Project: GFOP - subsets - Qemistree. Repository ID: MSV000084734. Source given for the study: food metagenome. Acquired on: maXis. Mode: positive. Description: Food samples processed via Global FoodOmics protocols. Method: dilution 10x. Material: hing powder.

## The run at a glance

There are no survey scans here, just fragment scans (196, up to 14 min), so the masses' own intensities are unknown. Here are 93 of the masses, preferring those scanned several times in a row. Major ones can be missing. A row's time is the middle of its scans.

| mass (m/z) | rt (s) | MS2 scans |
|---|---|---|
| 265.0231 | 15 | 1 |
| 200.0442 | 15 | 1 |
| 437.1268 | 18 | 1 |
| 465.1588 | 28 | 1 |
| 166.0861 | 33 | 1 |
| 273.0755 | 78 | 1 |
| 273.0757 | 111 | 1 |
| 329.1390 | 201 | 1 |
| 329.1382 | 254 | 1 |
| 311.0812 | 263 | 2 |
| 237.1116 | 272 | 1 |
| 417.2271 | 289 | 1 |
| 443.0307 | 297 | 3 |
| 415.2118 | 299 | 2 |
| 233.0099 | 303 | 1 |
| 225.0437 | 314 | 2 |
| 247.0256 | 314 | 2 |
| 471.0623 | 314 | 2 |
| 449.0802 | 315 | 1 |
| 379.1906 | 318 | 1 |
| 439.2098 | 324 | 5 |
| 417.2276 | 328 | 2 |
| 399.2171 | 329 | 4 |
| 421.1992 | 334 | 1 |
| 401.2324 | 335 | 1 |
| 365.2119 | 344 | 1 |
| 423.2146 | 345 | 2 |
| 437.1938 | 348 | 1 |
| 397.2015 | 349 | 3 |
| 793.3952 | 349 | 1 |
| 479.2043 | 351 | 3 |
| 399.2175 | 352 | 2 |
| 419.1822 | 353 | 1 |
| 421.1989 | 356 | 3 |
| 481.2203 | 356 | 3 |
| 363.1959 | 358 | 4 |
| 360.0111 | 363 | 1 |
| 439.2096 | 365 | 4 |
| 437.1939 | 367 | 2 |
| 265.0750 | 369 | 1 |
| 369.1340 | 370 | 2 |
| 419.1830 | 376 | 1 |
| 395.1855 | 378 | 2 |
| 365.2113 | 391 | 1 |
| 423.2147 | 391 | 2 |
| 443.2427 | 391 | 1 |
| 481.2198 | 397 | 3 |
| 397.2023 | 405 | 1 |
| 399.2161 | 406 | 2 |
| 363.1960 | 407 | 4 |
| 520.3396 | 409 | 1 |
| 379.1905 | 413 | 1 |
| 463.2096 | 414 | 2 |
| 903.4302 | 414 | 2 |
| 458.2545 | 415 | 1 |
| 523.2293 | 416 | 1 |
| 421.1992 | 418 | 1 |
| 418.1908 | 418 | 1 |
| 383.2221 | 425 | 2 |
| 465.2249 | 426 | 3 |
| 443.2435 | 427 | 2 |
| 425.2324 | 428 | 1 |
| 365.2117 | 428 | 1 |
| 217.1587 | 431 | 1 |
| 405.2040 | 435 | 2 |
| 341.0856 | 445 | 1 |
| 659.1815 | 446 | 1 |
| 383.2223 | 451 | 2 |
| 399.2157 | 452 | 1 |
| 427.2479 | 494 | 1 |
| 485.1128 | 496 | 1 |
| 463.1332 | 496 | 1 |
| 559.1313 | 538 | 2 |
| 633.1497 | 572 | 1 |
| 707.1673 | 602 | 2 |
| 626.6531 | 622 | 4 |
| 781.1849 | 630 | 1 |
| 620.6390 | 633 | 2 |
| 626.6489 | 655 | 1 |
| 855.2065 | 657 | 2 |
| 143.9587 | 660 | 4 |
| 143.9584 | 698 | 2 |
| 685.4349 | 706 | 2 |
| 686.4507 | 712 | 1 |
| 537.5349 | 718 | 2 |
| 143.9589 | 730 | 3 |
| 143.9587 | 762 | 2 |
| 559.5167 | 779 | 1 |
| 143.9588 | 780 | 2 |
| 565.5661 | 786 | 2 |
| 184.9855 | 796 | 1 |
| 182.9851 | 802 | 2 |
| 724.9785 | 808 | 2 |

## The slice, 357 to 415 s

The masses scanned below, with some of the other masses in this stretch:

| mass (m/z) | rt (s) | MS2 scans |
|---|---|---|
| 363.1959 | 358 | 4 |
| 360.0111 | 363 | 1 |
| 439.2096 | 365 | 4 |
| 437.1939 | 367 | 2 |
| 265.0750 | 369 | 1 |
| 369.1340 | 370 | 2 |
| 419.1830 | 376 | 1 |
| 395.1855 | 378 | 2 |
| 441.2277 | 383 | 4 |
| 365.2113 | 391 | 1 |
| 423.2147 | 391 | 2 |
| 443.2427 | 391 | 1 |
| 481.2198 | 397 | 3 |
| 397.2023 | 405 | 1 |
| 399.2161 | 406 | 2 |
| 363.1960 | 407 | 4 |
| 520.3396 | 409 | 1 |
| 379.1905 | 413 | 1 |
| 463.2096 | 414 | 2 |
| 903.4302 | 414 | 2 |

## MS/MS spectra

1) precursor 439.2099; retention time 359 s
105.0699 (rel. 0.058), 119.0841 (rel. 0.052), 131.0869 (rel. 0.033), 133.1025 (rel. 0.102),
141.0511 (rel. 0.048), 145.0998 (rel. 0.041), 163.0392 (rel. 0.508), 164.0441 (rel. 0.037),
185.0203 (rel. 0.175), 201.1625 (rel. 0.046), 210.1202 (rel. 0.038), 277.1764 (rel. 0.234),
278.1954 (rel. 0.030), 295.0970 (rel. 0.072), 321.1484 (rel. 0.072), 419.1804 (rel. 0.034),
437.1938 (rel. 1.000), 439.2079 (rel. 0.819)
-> C24H32NaO6+; most likely C24H32O6 as [M+Na]+. No structure assigned.

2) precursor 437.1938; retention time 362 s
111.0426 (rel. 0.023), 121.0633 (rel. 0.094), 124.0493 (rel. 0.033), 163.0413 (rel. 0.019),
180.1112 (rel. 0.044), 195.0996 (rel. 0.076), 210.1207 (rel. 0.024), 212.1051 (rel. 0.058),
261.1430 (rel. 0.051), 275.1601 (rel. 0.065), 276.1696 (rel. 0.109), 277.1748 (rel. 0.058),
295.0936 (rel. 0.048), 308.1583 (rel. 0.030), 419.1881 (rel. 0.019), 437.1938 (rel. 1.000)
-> Ion formula probably C24H30NaO6+. A better scan would help confirm this.
Peak formulas, by exact mass:
437.1938: precursor
295.0936: C16H16NaO4+
275.1601: C15H24NaO3+
212.1051: C11H16O4+•
195.0996: C9H16NaO3+
121.0633: C6H10NaO+
111.0426: C4H8NaO2+

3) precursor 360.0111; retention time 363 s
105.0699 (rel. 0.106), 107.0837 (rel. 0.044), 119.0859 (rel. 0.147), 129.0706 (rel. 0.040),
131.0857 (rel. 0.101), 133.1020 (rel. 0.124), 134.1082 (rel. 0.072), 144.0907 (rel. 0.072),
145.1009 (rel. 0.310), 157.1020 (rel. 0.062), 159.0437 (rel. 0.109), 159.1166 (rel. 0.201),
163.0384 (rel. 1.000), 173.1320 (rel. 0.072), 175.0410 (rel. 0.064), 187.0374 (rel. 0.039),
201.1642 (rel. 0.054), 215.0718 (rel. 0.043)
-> Low-mass fragments fit 159.1166 C12H15+, 157.1020 C12H13+, 145.1009 C11H13+, 133.1020 C10H13+, 131.0857 C10H11+, 119.0859 C9H11+, 105.0699 C8H9+. Tentative formulas, best first: C13H16BrClN3O2+, score 0.13. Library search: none.

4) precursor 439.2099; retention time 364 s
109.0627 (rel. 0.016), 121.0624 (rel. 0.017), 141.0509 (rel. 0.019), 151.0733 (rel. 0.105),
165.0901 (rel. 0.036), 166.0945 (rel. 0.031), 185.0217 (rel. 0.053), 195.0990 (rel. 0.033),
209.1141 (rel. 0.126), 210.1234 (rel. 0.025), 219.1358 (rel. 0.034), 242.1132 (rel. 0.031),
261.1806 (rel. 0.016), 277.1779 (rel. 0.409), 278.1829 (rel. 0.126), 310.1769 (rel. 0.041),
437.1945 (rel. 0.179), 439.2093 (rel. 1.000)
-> Ion formula probably C24H32NaO6+.
Peak formulas, by exact mass:
439.2093: precursor
219.1358: C12H20NaO2+
209.1141: C10H18NaO3+
195.0990: C9H16NaO3+
185.0217: C9H6NaO3+
165.0901: C10H13O2+
151.0733: C7H12NaO2+
121.0624: C6H10NaO+

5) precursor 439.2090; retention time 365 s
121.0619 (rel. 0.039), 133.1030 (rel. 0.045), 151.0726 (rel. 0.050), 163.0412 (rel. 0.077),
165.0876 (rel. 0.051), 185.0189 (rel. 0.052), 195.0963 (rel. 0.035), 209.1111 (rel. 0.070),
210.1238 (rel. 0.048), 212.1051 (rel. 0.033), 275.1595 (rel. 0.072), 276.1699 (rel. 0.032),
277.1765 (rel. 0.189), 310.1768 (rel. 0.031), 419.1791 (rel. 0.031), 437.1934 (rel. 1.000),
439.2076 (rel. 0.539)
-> C24H32NaO6+; most likely C24H32O6 as [M+Na]+. No structure assigned.

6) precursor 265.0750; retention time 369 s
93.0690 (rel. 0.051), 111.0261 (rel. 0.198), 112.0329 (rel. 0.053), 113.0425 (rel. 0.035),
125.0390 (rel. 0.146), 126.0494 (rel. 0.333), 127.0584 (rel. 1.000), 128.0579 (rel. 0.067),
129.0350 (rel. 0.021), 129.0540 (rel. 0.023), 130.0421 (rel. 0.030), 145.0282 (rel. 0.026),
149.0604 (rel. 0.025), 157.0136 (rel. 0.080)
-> Tentative formulas, best first: C11H13N4O2S+, score 0.67; C10H17O6S+, score 0.12. Top candidate: [M+H]+ of C11H12N4O2S. Assuming C11H13N4O2S+: peaks explained: 127.0584 C7H11S+, 111.0261 C6H7S+, 93.0690 C7H9+. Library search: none.

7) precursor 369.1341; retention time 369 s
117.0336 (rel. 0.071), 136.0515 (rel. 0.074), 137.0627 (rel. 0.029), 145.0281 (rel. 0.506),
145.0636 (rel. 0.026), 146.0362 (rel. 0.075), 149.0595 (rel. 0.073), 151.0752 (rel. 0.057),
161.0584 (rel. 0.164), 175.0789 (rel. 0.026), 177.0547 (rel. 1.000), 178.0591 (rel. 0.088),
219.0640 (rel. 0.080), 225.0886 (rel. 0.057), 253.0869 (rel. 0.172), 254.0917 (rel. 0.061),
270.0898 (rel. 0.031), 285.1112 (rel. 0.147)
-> curcumin, C21H20O6, [M+H]+, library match (level 2). SMILES COc1cc(C=CC(=O)CC(=O)C=Cc2ccc(O)c(OC)c2)ccc1O Ambiguous: COc1cc(C=CC(=O)C=C(O)C=Cc2ccc(O)c(OC)c2)ccc1O fits too.
Peak formulas, by exact mass:
285.1112: C17H17O4+ (C4H4O2 lost)
253.0869: C16H13O3+
219.0640: C12H11O4+
177.0547: C10H9O3+
151.0752: C9H11O2+
149.0595: C9H9O2+
145.0281: C9H5O2+
117.0336: C8H5O+

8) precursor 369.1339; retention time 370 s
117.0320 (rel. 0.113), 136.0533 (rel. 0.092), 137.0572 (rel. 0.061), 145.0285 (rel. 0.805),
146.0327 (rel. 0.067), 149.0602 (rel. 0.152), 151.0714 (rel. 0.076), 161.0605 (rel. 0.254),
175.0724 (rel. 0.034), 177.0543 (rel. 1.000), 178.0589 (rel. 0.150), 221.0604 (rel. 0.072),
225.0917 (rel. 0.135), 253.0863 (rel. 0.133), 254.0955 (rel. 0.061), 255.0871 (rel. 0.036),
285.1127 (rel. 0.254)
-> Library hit: curcumin; C21H20O6; [M+H]+; Oc1ccc(C=CC(=O)CC(=O)C=Cc2ccc(O)c(OC)c2)cc1OC. Alternative with the same formula: COc1cc(C=CC(=O)C=C(O)C=Cc2ccc(O)c(OC)c2)ccc1O.
Peak formulas, by exact mass:
285.1127: C17H17O4+ (C4H4O2 lost)
253.0863: C16H13O3+
225.0917: C15H13O2+
221.0604: C15H9O2+
177.0543: C10H9O3+
161.0605: C10H9O2+
149.0602: C9H9O2+
145.0285: C9H5O2+

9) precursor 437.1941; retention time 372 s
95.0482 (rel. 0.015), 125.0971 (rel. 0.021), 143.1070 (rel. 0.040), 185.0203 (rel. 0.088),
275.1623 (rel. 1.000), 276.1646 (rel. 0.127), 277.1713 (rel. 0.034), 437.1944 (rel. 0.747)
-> Ion formula probably C24H30NaO6+.
Peak formulas, by exact mass:
437.1944: precursor
185.0203: C9H6NaO3+

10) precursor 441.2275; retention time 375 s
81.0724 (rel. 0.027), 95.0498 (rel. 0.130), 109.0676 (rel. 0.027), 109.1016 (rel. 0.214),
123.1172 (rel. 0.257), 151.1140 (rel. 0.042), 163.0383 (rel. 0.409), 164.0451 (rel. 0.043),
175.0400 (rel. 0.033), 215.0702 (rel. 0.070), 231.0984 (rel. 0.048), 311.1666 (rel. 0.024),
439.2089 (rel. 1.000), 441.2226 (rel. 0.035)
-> C26H33O6+; most likely C26H32O6 as [M+H]+. No structure assigned. A better scan would help confirm this.
Peak formulas, by exact mass:
441.2226: precursor
215.0702: C13H11O3+
123.1172: C9H15+
109.1016: C8H13+
95.0498: C6H7O+

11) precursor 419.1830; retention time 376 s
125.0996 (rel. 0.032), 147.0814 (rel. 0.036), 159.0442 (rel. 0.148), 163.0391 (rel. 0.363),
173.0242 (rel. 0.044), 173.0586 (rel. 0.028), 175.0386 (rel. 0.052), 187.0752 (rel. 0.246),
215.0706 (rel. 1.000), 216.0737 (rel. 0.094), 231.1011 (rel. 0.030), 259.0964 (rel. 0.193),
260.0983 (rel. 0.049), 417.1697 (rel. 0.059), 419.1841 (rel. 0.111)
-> Ion formula probably C24H28NaO5+. Another ion of the same compound would help confirm this.
Peak formulas, by exact mass:
419.1841: precursor
259.0964: C15H15O4+
215.0706: C13H11O3+
187.0752: C12H11O2+
175.0386: C10H7O3+
159.0442: C10H7O2+

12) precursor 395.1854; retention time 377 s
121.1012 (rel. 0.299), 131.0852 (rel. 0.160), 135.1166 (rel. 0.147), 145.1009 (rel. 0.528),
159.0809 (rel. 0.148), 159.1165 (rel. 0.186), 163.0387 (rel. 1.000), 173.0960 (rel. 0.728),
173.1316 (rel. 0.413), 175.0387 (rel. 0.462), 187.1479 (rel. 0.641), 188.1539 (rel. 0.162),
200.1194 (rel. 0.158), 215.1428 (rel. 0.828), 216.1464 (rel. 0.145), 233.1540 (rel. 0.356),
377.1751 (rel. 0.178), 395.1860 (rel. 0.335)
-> The ion is C24H27O5+.
Possible structures for C24H26O5 [M+H]+ (probability):
conferdione, CC1=CC(=O)C2C(C)(C)C(=O)CCC2(C)C1COc1ccc2ccc(=O)oc2c1 10%
something else 90%
Peak formulas, by exact mass:
395.1860: precursor
377.1751: C24H25O4+ (H2O lost)
233.1540: C15H21O2+
215.1428: C15H19O+
200.1194: C14H16O+•
187.1479: C14H19+
175.0387: C10H7O3+
173.1316: C13H17+
173.0960: C12H13O+
159.1165: C12H15+
159.0809: C11H11O+
145.1009: C11H13+
135.1166: C10H15+
131.0852: C10H11+
121.1012: C9H13+

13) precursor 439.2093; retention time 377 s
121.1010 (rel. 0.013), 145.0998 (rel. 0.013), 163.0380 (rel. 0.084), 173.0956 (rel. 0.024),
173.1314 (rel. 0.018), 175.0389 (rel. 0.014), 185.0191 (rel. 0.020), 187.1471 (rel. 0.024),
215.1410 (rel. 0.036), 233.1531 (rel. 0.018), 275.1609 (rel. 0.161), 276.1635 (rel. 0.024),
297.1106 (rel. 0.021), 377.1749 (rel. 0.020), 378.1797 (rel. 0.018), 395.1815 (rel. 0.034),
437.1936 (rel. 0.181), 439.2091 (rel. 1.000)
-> C24H32NaO6+; most likely C24H32O6 as [M+Na]+. No structure assigned.
Peak formulas, by exact mass:
439.2091: precursor
395.1815: C22H28NaO5+ (C2H4O lost)
378.1797: C22H27NaO4+•
275.1609: C15H24NaO3+
233.1531: C15H21O2+
215.1410: C13H20NaO+
187.1471: C14H19+
175.0389: C10H7O3+
173.1314: C13H17+
173.0956: C12H13O+
121.1010: C9H13+

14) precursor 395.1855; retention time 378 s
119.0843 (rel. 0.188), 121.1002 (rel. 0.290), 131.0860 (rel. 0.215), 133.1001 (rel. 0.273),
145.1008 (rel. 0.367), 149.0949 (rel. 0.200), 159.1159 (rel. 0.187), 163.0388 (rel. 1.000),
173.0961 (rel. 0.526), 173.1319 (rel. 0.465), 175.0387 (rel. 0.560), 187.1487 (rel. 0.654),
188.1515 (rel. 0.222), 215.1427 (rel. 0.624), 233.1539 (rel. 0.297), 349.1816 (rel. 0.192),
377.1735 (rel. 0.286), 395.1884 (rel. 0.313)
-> The ion is C24H27O5+.
Peak formulas, by exact mass:
395.1884: precursor
377.1735: C24H25O4+ (H2O lost)
349.1816: C23H25O3+ (CH2O2 lost)
233.1539: C15H21O2+
215.1427: C15H19O+
187.1487: C14H19+
175.0387: C10H7O3+
173.1319: C13H17+
173.0961: C12H13O+
159.1159: C12H15+
145.1008: C11H13+
133.1001: C10H13+
131.0860: C10H11+
121.1002: C9H13+

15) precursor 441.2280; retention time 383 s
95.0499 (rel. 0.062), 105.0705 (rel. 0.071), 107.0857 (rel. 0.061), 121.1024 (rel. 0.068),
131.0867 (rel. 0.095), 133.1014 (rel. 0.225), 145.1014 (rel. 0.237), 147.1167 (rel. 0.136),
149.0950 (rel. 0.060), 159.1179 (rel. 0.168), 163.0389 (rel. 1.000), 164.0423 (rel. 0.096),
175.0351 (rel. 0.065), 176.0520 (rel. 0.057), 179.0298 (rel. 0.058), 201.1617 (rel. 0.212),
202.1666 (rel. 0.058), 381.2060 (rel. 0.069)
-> C26H33O6+; most likely C26H32O6 as [M+H]+. No structure assigned.
Peak formulas, by exact mass:
381.2060: C24H29O4+ (C2H4O2 lost)
149.0950: C10H13O+
147.1167: C11H15+
145.1014: C11H13+
133.1014: C10H13+
107.0857: C8H11+
105.0705: C8H9+
95.0499: C6H7O+

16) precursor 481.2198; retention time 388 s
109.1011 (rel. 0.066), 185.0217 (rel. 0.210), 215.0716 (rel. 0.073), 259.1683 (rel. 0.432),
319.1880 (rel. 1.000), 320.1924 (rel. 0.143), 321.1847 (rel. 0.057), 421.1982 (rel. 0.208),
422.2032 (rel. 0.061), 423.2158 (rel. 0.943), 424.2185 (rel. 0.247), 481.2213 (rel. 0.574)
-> C26H34NaO7+; most likely C26H34O7 as [M+Na]+. No structure assigned.
Peak formulas, by exact mass:
481.2213: precursor
421.1982: C24H30NaO5+ (C2H4O2 lost)
321.1847: C22H25O2+
319.1880: C17H28NaO4+
215.0716: C13H11O3+
185.0217: C9H6NaO3+
109.1011: C8H13+

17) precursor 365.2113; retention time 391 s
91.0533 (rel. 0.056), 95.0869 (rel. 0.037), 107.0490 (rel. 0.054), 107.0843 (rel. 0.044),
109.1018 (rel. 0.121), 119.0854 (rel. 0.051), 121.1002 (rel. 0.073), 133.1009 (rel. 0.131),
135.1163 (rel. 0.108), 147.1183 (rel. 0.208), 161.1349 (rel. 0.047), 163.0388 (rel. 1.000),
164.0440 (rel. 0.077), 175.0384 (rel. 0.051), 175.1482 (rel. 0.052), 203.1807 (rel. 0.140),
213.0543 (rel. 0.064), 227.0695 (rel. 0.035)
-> The ion is C24H29O3+.
Peak formulas, by exact mass:
213.0543: C13H9O3+
203.1807: C15H23+
175.1482: C13H19+
175.0384: C10H7O3+
135.1163: C10H15+
133.1009: C10H13+
121.1002: C9H13+
119.0854: C9H11+
109.1018: C8H13+
107.0490: C7H7O+
91.0533: C7H7+

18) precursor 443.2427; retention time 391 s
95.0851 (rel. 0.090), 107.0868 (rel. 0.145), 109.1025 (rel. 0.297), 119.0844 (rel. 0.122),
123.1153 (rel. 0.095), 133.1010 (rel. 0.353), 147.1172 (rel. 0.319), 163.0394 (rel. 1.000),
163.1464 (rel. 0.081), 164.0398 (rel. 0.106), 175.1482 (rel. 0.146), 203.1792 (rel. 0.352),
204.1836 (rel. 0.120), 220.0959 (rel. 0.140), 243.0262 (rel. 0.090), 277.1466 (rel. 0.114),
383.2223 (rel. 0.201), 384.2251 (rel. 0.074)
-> Likely 3-O-Acetylepisamarcandin, CC(=O)OC1CCC2(C)C(COc3ccc4ccc(=O)oc4c3)C(C)(O)CCC2C1(C)C or a close isomer (C26H34O6, [M+H]+). Class: Coumarins and derivatives.
Possible structures for C26H34O6 [M+H]+ (probability):
3-O-Acetylepisamarcandin, CC(=O)OC1CCC2(C)C(COc3ccc4ccc(=O)oc4c3)C(C)(O)CCC2C1(C)C 10%
CC(=O)OC1CCC2(C)C(COc3ccc4ccc(=O)oc4c3)C(C)C(O)CC2C1(C)C 4%
CC(=O)OC1C(C)(O)CCC(CCC(C)=CCOc2ccc3ccc(=O)oc3c2)C1(C)C 3%
something else 83%
Peak formulas, by exact mass:
383.2223: C24H31O4+ (C2H4O2 lost)
203.1792: C15H23+
175.1482: C13H19+
147.1172: C11H15+
133.1010: C10H13+
95.0851: C7H11+

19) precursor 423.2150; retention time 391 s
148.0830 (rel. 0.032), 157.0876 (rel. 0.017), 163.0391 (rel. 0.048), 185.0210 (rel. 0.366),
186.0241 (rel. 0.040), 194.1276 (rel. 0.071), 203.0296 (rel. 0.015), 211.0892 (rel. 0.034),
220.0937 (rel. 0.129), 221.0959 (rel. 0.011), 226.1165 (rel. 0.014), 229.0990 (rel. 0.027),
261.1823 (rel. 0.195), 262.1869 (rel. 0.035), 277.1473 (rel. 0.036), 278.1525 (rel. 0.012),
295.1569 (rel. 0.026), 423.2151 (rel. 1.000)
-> C24H32NaO5+; most likely C24H32O5 as [M+Na]+. No structure assigned.
Possible structures for C24H32O5 [M+Na]+ (probability):
CC1(O)CCC2C(C)(C)C(O)CCC2(C)C1COc1ccc2ccc(=O)oc2c1 7%
10'R-karatavicinol, CC(=CCOc1ccc2ccc(=O)oc2c1)CCC=C(C)CCC(O)C(C)(C)O 7%
something else 86%
Peak formulas, by exact mass:
423.2151: precursor
261.1823: C15H26NaO2+
185.0210: C9H6NaO3+

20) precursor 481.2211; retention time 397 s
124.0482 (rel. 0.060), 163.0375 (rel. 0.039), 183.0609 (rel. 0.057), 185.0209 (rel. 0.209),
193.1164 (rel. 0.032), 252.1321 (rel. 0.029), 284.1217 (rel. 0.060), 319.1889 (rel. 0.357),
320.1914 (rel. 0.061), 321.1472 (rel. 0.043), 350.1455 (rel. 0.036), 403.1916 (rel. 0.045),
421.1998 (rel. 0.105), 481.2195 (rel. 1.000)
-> C26H34NaO7+; most likely C26H34O7 as [M+Na]+. No structure assigned. A better scan would help confirm this.
Peak formulas, by exact mass:
481.2195: precursor
403.1916: C26H27O4+
185.0209: C9H6NaO3+

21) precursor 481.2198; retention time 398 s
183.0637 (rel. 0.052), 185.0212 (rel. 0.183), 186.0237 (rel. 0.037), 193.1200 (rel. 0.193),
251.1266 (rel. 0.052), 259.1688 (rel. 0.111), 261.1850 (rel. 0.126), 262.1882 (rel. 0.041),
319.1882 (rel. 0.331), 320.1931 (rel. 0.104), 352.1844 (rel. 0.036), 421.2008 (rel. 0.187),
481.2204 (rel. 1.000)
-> C26H34NaO7+; most likely C26H34O7 as [M+Na]+. No structure assigned. A better scan would help confirm this.
Peak formulas, by exact mass:
481.2204: precursor
261.1850: C17H25O2+
259.1688: C17H23O2+
193.1200: C10H18NaO2+
185.0212: C9H6NaO3+
183.0637: C7H12NaO4+

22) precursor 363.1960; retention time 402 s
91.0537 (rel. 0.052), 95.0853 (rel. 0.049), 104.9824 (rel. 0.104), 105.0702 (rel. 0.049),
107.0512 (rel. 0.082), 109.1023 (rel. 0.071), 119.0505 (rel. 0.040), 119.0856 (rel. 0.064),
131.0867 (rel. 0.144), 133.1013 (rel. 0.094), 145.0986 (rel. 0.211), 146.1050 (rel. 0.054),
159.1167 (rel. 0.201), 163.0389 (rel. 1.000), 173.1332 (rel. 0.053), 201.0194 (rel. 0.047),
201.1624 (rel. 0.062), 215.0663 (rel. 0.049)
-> Low-mass fragments fit 173.1332 C13H17+, 159.1167 C12H15+, 133.1013 C10H13+, 119.0856 C9H11+, 91.0537 C7H7+. No confident formula. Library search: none.

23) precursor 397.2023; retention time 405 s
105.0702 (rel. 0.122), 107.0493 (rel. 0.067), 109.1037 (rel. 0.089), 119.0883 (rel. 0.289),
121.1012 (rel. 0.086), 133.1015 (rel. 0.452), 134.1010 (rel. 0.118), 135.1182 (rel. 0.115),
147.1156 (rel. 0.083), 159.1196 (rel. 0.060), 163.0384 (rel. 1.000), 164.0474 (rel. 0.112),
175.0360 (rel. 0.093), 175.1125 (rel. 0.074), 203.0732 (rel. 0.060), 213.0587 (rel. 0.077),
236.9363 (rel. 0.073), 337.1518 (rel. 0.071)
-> C24H29O5+; most likely C24H28O5 as [M+H]+. No structure assigned.
Peak formulas, by exact mass:
175.1125: C12H15O+
164.0474: C9H8O3+•
133.1015: C10H13+
121.1012: C9H13+
107.0493: C7H7O+
105.0702: C8H9+

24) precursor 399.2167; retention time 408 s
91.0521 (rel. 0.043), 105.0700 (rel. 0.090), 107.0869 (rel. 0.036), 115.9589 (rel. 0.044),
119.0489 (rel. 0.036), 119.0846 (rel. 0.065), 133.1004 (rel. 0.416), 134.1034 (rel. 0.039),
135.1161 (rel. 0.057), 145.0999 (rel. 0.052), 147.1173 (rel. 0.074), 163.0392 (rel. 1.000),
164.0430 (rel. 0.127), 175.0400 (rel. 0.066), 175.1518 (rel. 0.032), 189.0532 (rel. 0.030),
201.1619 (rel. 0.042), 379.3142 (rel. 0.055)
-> C24H31O5+; most likely C24H30O5 as [M+H]+. No structure assigned. Class: Coumarins and derivatives.
Possible structures for C24H30O5 [M+H]+ (probability):
Gumosin, CC1(O)C=CC2C(C)(C)C(O)CCC2(C)C1COc1ccc2ccc(=O)oc2c1 5%
C=C(C)C(CCC(C)=CCCC(C)=CCOc1ccc2ccc(=O)oc2c1)OO 4%
CC(=CCCC(C)=CCOc1ccc2ccc(=O)oc2c1)CC=CC(C)(C)OO 4%
something else 87%
Peak formulas, by exact mass:
175.0400: C10H7O3+
147.1173: C11H15+
135.1161: C10H15+
133.1004: C10H13+
119.0846: C9H11+
105.0700: C8H9+

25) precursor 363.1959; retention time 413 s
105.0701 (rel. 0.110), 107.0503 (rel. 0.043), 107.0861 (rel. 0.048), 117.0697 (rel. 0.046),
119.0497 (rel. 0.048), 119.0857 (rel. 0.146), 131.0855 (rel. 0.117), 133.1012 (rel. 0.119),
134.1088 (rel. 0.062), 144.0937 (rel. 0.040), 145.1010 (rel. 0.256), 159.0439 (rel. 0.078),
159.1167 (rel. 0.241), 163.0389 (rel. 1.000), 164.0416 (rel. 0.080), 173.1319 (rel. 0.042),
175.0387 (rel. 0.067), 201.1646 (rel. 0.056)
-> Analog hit: 7-[(6-hydroxy-2,5,5,8a-tetramethyl-1,4,4a,6,7,8-hexahydronaphthalen-1-yl)methoxy]chromen-2-one | CC1=CCC2C(C)(C)C(O)CCC2(C)C1COc1ccc2ccc(=O)oc2c1 | [M+H-H2O]+ | delta -2.0157 | -H2. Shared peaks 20, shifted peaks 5. Ion formula C24H27O3+. The link is tentative.
Peak formulas, by exact mass:
201.1646: C15H21+
175.0387: C10H7O3+
173.1319: C13H17+
159.1167: C12H15+
159.0439: C10H7O2+
145.1010: C11H13+
133.1012: C10H13+
131.0855: C10H11+
119.0857: C9H11+
119.0497: C8H7O+
117.0697: C9H9+
107.0861: C8H11+
105.0701: C8H9+

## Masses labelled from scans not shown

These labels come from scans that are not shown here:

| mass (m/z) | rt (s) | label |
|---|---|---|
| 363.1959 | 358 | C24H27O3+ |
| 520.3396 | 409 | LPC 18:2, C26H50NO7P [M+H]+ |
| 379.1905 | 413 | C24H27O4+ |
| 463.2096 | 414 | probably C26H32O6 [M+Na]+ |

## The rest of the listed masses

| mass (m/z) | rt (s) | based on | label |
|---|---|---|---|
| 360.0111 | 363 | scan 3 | not assigned |
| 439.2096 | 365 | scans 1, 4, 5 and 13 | probably C24H32O6 [M+Na]+ |
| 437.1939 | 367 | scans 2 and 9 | tentatively C24H30NaO6+ |
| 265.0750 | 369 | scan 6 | not assigned |
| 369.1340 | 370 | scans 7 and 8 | putatively curcumin or an isomer, C21H20O6 [M+H]+ |
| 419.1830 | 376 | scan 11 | tentatively C24H28NaO5+ |
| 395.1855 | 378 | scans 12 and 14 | C24H27O5+ |
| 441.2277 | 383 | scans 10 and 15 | probably C26H32O6 [M+H]+ |
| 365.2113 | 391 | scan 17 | C24H29O3+ |
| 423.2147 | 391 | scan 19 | probably C24H32O5 [M+Na]+ |
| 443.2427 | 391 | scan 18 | likely 3-O-Acetylepisamarcandin or an isomer, C26H34O6 [M+H]+ |
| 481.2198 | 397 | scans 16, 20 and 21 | probably C26H34O7 [M+Na]+ |
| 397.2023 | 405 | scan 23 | probably C24H28O5 [M+H]+ |
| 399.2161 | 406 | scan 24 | probably C24H30O5 [M+H]+ |
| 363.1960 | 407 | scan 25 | C24H27O3+ |
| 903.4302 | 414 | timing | probably [2M+Na]+ of the molecule that gives 463.2096 (C26H32O6) |

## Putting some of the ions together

- At 414 s, 2 masses probably come from one molecule, C26H32O6: 463.2096 [M+Na]+ and 903.4302 [2M+Na]+.